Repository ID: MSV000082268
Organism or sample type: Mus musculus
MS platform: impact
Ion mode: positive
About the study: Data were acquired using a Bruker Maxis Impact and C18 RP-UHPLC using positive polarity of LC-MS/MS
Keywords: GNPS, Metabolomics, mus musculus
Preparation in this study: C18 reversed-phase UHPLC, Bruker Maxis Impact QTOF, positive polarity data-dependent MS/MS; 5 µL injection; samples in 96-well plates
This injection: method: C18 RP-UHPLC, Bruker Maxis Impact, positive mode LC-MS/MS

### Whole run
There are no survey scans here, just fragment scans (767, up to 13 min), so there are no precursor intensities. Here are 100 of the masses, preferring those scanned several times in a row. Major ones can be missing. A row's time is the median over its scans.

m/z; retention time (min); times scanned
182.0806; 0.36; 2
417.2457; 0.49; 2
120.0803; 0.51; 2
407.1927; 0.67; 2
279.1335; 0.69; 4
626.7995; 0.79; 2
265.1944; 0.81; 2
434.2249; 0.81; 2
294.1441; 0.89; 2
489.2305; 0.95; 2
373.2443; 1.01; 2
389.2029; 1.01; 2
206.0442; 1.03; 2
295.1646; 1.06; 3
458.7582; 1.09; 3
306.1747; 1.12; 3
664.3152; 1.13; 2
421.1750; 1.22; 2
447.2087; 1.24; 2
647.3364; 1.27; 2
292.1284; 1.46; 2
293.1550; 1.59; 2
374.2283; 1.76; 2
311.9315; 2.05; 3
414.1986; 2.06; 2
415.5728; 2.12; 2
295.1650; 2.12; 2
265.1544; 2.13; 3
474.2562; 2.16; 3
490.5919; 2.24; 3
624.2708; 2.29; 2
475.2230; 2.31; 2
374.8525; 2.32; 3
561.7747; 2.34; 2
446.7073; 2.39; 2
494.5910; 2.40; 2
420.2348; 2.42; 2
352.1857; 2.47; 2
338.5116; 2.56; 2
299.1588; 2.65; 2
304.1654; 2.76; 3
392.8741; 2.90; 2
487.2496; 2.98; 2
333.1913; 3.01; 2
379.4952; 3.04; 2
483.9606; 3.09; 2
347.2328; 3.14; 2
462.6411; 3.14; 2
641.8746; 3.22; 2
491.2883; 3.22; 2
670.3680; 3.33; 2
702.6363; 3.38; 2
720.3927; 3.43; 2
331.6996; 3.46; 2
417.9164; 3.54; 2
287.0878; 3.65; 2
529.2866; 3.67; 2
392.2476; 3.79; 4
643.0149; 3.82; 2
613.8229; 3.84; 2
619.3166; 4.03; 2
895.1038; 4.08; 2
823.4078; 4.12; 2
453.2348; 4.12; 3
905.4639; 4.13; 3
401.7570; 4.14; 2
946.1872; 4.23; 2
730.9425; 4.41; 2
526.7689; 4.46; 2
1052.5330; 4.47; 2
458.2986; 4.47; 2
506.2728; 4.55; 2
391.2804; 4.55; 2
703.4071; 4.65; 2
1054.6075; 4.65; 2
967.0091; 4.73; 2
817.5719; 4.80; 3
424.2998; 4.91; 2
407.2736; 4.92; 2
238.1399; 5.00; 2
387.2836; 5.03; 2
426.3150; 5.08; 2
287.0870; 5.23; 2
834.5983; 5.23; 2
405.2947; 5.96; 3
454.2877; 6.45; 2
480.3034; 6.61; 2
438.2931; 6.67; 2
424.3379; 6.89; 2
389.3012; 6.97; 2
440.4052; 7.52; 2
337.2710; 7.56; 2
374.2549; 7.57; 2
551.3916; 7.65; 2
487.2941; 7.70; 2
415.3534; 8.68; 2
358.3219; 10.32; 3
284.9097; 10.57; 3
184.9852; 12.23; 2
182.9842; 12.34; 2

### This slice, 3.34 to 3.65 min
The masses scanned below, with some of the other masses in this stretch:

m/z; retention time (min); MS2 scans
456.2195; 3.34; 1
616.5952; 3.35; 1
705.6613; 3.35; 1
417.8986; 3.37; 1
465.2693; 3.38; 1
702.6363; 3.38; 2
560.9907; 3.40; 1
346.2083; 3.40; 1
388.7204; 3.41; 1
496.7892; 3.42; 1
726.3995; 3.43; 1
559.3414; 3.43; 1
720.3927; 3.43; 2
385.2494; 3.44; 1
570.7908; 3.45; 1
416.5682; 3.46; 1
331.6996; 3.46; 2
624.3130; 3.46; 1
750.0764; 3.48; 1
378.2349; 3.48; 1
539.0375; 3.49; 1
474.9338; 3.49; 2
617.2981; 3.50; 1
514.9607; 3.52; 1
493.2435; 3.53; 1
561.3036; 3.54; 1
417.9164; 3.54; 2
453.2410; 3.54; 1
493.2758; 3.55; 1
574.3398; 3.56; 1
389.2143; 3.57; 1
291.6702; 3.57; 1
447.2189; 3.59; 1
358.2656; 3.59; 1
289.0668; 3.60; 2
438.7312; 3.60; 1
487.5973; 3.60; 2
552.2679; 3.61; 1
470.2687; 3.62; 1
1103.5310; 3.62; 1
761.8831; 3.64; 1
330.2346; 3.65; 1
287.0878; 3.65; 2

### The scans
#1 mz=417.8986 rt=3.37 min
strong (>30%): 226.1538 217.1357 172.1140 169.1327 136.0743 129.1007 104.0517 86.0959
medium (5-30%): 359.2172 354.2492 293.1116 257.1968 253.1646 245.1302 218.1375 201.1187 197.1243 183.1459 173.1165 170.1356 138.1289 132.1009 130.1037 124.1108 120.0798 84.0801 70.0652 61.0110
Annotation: By mass alone: 86.0959 C5H12N+, 84.0801 C5H10N+, 70.0652 C4H8N+. Commonly read as 86.0959 (leucine or isoleucine immonium), 84.0801 (lysine or pipecolate immonium), 70.0652 (proline immonium), though other structures fit.

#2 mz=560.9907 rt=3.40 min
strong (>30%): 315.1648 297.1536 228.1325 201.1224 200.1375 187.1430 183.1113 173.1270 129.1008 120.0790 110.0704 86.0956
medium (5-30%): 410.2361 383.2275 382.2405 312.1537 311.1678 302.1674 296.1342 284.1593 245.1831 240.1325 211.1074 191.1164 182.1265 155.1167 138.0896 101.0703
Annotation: By mass alone: 101.0703 C4H9N2O+, 86.0956 C5H12N+. Commonly read as 86.0956 (leucine or isoleucine immonium), though other structures fit.

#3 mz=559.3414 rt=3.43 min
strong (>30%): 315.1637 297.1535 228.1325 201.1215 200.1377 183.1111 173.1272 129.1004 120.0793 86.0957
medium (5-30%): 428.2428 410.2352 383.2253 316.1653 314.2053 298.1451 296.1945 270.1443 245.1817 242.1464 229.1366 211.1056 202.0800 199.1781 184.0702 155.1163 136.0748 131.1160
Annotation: Ion C25H47N6O8+, likely [M+H]+ of C25H46N6O8; structure open. Estimated probability 0.91.
Peak assignments: m/z 86.0957 C5H12N+; m/z 136.0748 C8H10NO+; m/z 155.1163 C8H15N2O+; m/z 173.1272 C8H17N2O2+; m/z 183.1111 C9H15N2O2+; m/z 184.0702 C7H10N3O3+; m/z 200.1377 C9H18N3O2+; m/z 201.1215 C9H17N2O3+; m/z 202.0800 C7H12N3O4+; m/z 211.1056 C10H15N2O3+; m/z 228.1325 C10H18N3O3+; m/z 270.1443 C12H20N3O4+; m/z 296.1945 C15H26N3O3+; m/z 314.2053 C15H28N3O4+; m/z 315.1637 C13H23N4O5+

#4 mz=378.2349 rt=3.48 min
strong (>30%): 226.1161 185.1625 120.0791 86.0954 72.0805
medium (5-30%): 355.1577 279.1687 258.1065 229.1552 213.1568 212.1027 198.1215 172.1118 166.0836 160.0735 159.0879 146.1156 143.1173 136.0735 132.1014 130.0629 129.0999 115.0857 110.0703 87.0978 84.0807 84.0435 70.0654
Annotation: Ion C20H32N3O4+, likely [M+H]+ of C20H31N3O4; structure open. Estimated probability 0.89. Likely class: Polypeptides. This scan alone may not settle the call.
Peak assignments: m/z 70.0654 C4H8N+; m/z 72.0805 C4H10N+; m/z 84.0435 C4H6NO+; m/z 84.0807 C5H10N+; m/z 86.0954 C5H12N+; m/z 110.0703 C5H8N3+; m/z 115.0857 C5H11N2O+; m/z 132.1014 C6H14NO2+; m/z 136.0735 C8H10NO+; m/z 143.1173 C7H15N2O+; m/z 146.1156 C7H16NO2+; m/z 160.0735 C10H10NO+; m/z 172.1118 C12H14N+; m/z 185.1625 C10H21N2O+; m/z 198.1215 C9H16N3O2+; m/z 212.1027 C9H14N3O3+; m/z 213.1568 C11H21N2O2+; m/z 226.1161 C10H16N3O3+; m/z 229.1552 C11H21N2O3+; m/z 279.1687 C15H23N2O3+ loss of C5H9NO
Structure candidates for C20H31N3O4 [M+H]+, most likely first: Val-Leu-Phe, CC(C)CC(NC(=O)C(N)C(C)C)C(=O)NC(Cc1ccccc1)C(=O)O (15%); Val-Ile-Phe, CCC(C)C(NC(=O)C(N)C(C)C)C(=O)NC(Cc1ccccc1)C(=O)O (6%); none of these (79%)

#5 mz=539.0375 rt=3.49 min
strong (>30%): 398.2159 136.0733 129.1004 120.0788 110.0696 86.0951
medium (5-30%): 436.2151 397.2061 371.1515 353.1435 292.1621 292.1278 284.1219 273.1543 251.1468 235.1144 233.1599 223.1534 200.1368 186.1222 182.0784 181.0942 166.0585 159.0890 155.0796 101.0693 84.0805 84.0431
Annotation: By mass alone: 101.0693 C4H9N2O+, 86.0951 C5H12N+, 84.0805 C5H10N+. Commonly read as 86.0951 (leucine or isoleucine immonium), though other structures fit.

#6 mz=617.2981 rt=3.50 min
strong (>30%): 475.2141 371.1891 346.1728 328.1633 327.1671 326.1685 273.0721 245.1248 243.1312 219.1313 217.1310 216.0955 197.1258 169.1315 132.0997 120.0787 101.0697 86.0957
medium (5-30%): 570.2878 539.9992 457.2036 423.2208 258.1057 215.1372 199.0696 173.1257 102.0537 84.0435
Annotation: By mass alone: 102.0537 C4H8NO2+, 101.0697 C4H9N2O+, 86.0957 C5H12N+. Commonly read as 86.0957 (leucine or isoleucine immonium), though other structures fit.

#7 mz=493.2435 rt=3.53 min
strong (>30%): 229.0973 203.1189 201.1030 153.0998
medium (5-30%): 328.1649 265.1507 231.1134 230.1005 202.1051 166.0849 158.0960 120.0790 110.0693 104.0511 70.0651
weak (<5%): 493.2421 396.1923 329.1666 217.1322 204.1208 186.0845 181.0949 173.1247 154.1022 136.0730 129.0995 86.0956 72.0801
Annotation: Ion C24H37N4O5S+, likely [M+H]+ of C24H36N4O5S; structure open. Estimated probability 1.00.
Peak assignments: m/z 70.0651 C4H8N+; m/z 104.0511 C4H10NS+; m/z 110.0693 C5H8N3+; m/z 158.0960 C11H12N+; m/z 166.0849 C9H12NO2+; m/z 203.1189 C9H19N2OS+; m/z 493.2421 C24H37N4O5S+ (precursor)
Structure candidates for C24H36N4O5S [M+H]+, most likely first: CSCCC(NC(=O)C1CCCN1)C(=O)NC(C(=O)NC(Cc1ccccc1)C(=O)O)C(C)C (in silico) (23%); none of these (77%)

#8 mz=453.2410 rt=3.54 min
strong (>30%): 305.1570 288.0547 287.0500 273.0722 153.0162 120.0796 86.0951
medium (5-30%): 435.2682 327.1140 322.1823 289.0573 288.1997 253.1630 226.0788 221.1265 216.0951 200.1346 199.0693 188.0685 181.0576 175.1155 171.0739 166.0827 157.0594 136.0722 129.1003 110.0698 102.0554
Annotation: By mass alone: 102.0554 C4H8NO2+, 86.0951 C5H12N+. Commonly read as 86.0951 (leucine or isoleucine immonium), though other structures fit.

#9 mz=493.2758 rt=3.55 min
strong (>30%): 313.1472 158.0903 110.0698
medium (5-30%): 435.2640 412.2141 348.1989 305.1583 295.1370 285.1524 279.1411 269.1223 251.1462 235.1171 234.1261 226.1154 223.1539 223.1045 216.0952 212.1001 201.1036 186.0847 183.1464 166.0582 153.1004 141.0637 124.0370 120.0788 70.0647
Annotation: By mass alone: 70.0647 C4H8N+.

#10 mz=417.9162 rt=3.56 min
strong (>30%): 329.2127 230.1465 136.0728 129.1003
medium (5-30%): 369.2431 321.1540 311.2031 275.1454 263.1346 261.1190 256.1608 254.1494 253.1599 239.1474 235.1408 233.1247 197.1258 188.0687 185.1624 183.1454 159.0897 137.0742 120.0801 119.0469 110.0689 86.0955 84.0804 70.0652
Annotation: By mass alone: 86.0955 C5H12N+, 84.0804 C5H10N+, 70.0652 C4H8N+. Commonly read as 86.0955 (leucine or isoleucine immonium), 84.0804 (lysine or pipecolate immonium), though other structures fit.

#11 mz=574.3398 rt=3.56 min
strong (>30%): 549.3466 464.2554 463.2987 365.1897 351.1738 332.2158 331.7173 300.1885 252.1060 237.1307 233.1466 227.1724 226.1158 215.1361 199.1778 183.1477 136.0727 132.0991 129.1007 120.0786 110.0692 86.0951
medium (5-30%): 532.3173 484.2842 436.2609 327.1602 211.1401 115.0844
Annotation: By mass alone: 115.0844 C5H11N2O+, 86.0951 C5H12N+. Commonly read as 86.0951 (leucine or isoleucine immonium), though other structures fit.

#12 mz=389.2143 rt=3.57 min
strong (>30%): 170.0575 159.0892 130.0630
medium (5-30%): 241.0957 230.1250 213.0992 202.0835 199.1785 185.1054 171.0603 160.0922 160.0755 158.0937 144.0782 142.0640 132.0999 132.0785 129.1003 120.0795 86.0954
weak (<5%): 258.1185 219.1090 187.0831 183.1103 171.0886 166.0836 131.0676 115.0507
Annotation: Ion C20H29N4O4+, likely [M+H]+ of C20H28N4O4; structure open. This scan alone may not settle the call. Estimated probability 0.72.
Peak assignments: m/z 86.0954 C5H12N+; m/z 130.0630 C9H8N+; m/z 142.0640 C10H8N+; m/z 160.0755 C10H10NO+; m/z 185.1054 C12H13N2+; m/z 199.1785 C11H23N2O+; m/z 241.0957 C14H13N2O2+
Structure candidates for C20H28N4O4 [M+H]+, most likely first: CC(C)CC(NC(=O)C(C)NC(=O)C(N)Cc1c[nH]c2ccccc12)C(=O)O (11%); CCC(C)C(NC(=O)C(C)NC(=O)C(N)Cc1c[nH]c2ccccc12)C(=O)O (5%); none of these (84%)

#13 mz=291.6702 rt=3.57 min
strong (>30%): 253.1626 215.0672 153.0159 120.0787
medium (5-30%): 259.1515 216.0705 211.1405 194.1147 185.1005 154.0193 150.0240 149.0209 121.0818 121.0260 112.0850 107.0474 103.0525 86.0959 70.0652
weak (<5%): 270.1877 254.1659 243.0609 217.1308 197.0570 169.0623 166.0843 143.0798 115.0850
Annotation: By mass alone: 86.0959 C5H12N+, 70.0652 C4H8N+.

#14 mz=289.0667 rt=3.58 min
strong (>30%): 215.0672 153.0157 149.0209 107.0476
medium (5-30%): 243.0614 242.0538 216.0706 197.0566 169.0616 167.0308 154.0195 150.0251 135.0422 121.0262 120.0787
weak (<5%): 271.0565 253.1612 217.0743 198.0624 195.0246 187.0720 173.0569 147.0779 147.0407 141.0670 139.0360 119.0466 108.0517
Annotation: Ranked ion formulas (unconfirmed): C13H14NaO6+, score 0.29. Losses from the precursor: CH2O2 to 243.0614, C2H2O3 to 215.0672.

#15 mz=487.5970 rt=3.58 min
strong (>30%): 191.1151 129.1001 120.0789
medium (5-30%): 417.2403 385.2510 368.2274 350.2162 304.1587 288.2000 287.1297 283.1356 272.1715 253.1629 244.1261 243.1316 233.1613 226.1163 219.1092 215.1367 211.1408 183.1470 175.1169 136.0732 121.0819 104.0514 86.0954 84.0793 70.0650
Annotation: By mass alone: 86.0954 C5H12N+, 84.0793 C5H10N+, 70.0650 C4H8N+. Commonly read as 86.0954 (leucine or isoleucine immonium), though other structures fit.

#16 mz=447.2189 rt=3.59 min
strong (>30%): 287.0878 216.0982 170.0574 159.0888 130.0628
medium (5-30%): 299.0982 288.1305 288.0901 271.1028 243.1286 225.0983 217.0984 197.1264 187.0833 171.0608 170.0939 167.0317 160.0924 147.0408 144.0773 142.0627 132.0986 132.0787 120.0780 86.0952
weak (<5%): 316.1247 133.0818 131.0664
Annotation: Ion C22H31N4O6+, likely [M+H]+ of C22H30N4O6; structure open. Estimated probability 0.96.
Peak assignments: m/z 86.0952 C5H12N+; m/z 132.0787 C9H10N+; m/z 197.1264 C10H17N2O2+; m/z 217.0984 C17H13+; m/z 243.1286 C6H19N4O6+; m/z 271.1028 C10H15N4O5+; m/z 287.0878 C16H15O5+
Structure candidates for C22H30N4O6 [M+H]+, most likely first: CC(C)CC(NC(=O)C(CCC(=O)O)NC(=O)C(N)Cc1c[nH]c2ccccc12)C(=O)O (13%); CCC(C)C(NC(=O)C(CCC(=O)O)NC(=O)C(N)Cc1c[nH]c2ccccc12)C(=O)O (7%); none of these (80%)

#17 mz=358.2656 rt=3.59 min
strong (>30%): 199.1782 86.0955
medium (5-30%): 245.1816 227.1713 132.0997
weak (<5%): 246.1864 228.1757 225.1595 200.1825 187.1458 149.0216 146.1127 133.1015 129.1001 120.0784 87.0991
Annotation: Ion C18H36N3O4+, likely [M+H]+ of C18H35N3O4; structure open. Estimated probability 0.98.
Peak assignments: m/z 86.0955 C5H12N+; m/z 132.0997 C6H14NO2+; m/z 199.1782 C11H23N2O+
Structure candidates for C18H35N3O4 [M+H]+, most likely first: Leu-leu-leu, CC(C)CC(N)C(=O)NC(CC(C)C)C(=O)NC(CC(C)C)C(=O)O (15%); Ile-Ile-Ile, CCC(C)C(N)C(=O)NC(C(=O)NC(C(=O)O)C(C)CC)C(C)CC (4%); none of these (81%)

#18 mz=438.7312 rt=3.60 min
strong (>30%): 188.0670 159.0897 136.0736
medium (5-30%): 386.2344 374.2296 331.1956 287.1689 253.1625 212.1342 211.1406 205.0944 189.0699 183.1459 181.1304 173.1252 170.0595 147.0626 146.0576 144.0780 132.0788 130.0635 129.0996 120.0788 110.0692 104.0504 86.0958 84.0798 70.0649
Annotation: By mass alone: 86.0958 C5H12N+, 84.0798 C5H10N+, 70.0649 C4H8N+. Commonly read as 84.0798 (lysine or pipecolate immonium), though other structures fit.

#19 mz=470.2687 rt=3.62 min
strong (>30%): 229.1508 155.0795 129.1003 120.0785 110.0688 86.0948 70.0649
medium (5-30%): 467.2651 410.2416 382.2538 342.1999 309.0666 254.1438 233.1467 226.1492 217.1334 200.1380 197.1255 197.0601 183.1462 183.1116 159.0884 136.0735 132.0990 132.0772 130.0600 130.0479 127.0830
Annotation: By mass alone: 86.0948 C5H12N+, 70.0649 C4H8N+. Commonly read as 86.0948 (leucine or isoleucine immonium), 70.0649 (proline immonium), though other structures fit.

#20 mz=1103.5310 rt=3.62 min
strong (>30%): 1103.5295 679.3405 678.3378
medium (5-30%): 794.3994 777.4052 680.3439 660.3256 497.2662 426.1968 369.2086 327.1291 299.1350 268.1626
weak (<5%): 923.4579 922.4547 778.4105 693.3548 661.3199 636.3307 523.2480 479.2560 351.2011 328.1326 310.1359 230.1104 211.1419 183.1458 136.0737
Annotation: Ion formula probably C54H75N10O15+. Estimated probability 0.66.

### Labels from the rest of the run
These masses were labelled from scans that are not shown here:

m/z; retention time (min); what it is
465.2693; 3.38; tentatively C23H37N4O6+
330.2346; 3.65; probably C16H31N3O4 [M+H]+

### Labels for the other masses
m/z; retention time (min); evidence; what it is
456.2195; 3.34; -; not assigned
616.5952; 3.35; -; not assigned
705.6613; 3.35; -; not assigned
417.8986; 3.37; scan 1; not assigned
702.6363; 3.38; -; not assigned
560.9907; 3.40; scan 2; not assigned
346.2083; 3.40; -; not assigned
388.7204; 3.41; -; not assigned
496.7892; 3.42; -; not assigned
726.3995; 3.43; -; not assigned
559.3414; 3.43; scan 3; probably C25H46N6O8 [M+H]+
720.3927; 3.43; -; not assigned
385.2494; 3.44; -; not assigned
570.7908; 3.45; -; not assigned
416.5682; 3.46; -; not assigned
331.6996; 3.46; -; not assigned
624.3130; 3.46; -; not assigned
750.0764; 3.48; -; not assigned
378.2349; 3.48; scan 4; probably C20H31N3O4 [M+H]+
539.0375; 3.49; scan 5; not assigned
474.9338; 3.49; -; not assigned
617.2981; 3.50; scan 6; not assigned
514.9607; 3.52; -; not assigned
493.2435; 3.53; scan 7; probably C24H36N4O5S [M+H]+
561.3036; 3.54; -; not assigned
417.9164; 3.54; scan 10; not assigned
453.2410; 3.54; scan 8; not assigned
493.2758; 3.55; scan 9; not assigned
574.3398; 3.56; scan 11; not assigned
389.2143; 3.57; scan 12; probably C20H28N4O4 [M+H]+
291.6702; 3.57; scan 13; not assigned
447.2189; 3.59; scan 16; probably C22H30N4O6 [M+H]+
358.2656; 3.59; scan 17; probably C18H35N3O4 [M+H]+
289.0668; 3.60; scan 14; not assigned
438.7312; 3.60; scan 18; not assigned
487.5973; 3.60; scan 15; not assigned
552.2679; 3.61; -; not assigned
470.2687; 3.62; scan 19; not assigned
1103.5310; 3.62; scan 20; tentatively C54H75N10O15+
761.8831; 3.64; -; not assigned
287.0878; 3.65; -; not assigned